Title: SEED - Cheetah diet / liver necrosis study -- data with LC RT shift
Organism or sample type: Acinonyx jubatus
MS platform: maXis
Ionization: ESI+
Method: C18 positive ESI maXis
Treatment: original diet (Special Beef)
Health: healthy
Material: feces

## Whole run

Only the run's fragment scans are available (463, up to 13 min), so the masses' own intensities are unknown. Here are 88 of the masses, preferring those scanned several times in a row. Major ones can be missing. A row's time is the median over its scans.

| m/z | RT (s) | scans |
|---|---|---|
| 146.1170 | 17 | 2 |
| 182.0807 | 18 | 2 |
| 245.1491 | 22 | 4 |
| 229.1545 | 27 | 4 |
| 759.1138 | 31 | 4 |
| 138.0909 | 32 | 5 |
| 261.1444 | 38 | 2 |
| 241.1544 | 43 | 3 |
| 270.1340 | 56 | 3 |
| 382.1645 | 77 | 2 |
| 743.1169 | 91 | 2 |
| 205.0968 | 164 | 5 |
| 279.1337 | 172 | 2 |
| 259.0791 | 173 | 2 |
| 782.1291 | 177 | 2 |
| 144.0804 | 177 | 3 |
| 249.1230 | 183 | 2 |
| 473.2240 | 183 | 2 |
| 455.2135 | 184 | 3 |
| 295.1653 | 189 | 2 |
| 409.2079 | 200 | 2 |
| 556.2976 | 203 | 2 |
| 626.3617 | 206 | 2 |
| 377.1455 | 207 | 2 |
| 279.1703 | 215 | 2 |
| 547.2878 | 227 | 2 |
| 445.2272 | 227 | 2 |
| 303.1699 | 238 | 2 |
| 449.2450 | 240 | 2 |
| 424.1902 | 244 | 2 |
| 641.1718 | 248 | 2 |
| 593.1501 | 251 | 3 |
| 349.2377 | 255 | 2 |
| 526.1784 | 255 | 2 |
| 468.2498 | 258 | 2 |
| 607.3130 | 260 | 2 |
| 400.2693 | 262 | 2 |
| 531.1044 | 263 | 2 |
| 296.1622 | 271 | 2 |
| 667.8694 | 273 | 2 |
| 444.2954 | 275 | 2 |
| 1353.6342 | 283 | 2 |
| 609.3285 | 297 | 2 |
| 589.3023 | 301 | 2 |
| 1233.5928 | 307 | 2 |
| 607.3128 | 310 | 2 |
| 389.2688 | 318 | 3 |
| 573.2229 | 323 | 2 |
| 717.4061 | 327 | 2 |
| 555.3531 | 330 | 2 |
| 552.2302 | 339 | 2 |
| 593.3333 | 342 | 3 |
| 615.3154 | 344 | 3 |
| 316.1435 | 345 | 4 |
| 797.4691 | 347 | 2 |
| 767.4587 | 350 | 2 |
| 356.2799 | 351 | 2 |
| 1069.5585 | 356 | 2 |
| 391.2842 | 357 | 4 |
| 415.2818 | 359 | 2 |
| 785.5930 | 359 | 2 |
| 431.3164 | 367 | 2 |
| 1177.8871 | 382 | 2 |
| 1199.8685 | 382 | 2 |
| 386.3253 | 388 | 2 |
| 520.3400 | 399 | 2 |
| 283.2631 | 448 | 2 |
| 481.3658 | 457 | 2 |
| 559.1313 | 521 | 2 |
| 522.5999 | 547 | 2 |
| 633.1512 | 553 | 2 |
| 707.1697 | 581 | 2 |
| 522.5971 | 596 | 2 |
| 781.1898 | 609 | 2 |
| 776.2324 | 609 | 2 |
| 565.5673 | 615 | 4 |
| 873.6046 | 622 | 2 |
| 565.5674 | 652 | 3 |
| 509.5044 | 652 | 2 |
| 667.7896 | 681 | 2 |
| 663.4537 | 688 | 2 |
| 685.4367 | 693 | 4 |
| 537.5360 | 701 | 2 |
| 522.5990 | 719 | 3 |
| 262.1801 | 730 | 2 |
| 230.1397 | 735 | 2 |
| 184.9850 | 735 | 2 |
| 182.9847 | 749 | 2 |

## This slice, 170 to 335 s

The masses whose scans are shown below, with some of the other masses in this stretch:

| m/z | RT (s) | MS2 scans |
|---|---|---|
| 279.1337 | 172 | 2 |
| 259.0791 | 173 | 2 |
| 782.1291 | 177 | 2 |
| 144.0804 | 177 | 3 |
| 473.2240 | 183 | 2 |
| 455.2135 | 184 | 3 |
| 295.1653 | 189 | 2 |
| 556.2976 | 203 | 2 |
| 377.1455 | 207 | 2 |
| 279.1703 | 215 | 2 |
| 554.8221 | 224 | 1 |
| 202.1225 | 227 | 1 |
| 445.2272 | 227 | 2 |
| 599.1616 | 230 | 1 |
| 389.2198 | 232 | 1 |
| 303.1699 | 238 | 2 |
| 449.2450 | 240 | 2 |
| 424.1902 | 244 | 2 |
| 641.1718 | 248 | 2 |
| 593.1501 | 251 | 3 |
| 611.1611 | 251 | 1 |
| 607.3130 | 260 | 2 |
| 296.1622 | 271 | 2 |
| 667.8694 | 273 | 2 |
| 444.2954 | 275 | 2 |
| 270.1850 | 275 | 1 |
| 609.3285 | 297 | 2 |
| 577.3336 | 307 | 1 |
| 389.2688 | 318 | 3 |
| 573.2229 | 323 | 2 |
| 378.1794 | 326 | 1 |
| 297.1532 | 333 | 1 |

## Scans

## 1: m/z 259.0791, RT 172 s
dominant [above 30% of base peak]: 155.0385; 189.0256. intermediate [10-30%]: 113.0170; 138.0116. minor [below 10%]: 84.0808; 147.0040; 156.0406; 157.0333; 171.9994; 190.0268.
[M+H]+ of C8H14N6S2, probably N=C(N)CCSCc1csc(N=C(N)N)n1. (p = 0.76). Class: Azoles.
Structure candidates for C8H14N6S2 [M+H]+, most likely first:
- N=C(N)CCSCc1csc(N=C(N)N)n1 (0.76)
- other (0.24)
Annotated peaks:
- 84.0808 = C5H10N+
- 113.0170 = C4H5N2S+
- 138.0116 = C5H4N3S+
- 147.0040 = C4H7N2S2+
- 155.0385 = C5H7N4S+ (*Cc1csc(N=C(N)N)n1)
- 171.9994 = C5H6N3S2+ loss of C3H9N3
- 189.0256 = C5H9N4S2+ (*SCc1csc(N=C(N)N)n1)

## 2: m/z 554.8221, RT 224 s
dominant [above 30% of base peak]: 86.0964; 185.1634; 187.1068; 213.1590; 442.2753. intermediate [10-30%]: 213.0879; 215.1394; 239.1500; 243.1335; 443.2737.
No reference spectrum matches. No confident formula. Fragments with one fitting formula: 86.0964 C5H12N+.

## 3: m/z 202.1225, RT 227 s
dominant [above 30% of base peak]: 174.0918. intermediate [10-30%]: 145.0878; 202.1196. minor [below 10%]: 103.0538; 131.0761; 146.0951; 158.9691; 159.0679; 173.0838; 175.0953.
Best ion formula, uncertain: C13H16NO+. The call may need more than this one scan. (p = 0.84).
Structure candidates for C13H15NO [M+H]+, most likely first:
- 6-ethoxy-2,4-dimethylquinoline, CCOc1ccc2nc(C)cc(C)c2c1 (0.47)
- other (0.53)
Annotated peaks:
- 145.0878 = C10H11N+•
- 146.0951 = C10H12N+ loss of C3H4O
- 174.0918 = C11H12NO+ loss of C2H4

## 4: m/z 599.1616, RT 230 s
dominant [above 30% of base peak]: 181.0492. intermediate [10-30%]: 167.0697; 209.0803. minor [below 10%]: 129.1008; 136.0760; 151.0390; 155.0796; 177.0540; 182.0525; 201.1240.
Best ion formula, uncertain: C26H31O16+. (p = 0.53).
Annotated peaks:
- 167.0697 = C9H11O3+
- 181.0492 = C9H9O4+
- 209.0803 = C11H13O4+

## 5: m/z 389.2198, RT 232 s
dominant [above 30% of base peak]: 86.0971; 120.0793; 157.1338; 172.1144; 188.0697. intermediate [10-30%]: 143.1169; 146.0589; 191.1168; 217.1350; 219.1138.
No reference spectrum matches. No confident formula. Fragments with one fitting formula: 157.1338 C8H17N2O+.

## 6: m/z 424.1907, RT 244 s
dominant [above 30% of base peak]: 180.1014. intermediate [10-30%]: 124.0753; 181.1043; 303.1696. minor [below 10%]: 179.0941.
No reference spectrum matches. Candidate ion formulas, none certain: C20H30N3O5S+ 0.08. Fragments with one fitting formula: 124.0753 C7H10NO+.

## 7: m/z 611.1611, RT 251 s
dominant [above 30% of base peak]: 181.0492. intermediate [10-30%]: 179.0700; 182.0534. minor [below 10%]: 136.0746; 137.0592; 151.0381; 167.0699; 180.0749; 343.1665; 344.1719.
Best ion formula, uncertain: C27H31O16+. (p = 0.73).
Annotated peaks:
- 137.0592 = C8H9O2+
- 151.0381 = C8H7O3+
- 179.0700 = C10H11O3+
- 181.0492 = C9H9O4+

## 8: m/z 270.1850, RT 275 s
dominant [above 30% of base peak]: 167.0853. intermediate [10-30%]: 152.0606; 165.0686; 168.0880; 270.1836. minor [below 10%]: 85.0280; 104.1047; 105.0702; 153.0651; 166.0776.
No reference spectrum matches. Candidate ion formulas, none certain: C18H24NO+ 0.82. Top candidate: [M+H]+ of C18H23NO.

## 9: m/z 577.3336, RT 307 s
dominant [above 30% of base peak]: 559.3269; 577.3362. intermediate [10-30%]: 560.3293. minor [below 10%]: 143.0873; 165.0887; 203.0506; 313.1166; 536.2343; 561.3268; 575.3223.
Likely formula C30H50O9 ([M+Na]+, ion C30H50NaO9+).

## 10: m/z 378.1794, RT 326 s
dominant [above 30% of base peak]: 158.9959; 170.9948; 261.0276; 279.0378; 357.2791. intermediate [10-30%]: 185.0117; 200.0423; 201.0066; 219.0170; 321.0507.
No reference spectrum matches. No confident formula.

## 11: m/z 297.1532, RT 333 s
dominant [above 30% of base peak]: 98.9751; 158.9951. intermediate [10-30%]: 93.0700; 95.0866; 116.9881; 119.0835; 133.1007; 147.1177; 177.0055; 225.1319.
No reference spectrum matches. No confident formula. Fragments with one fitting formula: 133.1007 C10H13+, 93.0700 C7H9+.

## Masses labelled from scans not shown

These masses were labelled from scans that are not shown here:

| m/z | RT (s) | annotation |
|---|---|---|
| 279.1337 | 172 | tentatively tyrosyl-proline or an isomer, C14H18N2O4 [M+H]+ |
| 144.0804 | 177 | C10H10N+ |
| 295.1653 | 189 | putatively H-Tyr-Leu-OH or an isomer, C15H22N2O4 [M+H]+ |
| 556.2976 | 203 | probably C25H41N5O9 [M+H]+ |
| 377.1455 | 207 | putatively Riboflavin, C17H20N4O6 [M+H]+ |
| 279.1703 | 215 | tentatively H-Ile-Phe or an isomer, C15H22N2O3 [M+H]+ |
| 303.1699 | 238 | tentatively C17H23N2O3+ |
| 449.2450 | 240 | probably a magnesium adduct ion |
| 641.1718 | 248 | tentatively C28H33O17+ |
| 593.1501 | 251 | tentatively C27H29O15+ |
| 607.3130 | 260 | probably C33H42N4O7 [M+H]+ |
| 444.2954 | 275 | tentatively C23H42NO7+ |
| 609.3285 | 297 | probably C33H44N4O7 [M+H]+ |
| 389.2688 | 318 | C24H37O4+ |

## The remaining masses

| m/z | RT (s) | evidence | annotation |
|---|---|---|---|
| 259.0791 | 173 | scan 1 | likely N=C(N)CCSCc1csc(N=C(N)N)n1, C8H14N6S2 [M+H]+ |
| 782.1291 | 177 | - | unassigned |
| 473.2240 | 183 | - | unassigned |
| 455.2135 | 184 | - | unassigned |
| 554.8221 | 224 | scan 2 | unassigned |
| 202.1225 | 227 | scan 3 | tentatively C13H16NO+ |
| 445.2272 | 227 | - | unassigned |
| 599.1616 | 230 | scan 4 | tentatively C26H31O16+ |
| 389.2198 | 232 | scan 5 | unassigned |
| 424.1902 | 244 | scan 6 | unassigned |
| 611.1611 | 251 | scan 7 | tentatively C27H31O16+ |
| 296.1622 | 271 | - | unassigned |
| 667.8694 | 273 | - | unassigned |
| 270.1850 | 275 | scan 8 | unassigned |
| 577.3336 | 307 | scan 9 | probably C30H50O9 [M+Na]+ |
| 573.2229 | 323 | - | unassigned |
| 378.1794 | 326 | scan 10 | unassigned |
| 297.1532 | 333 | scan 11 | unassigned |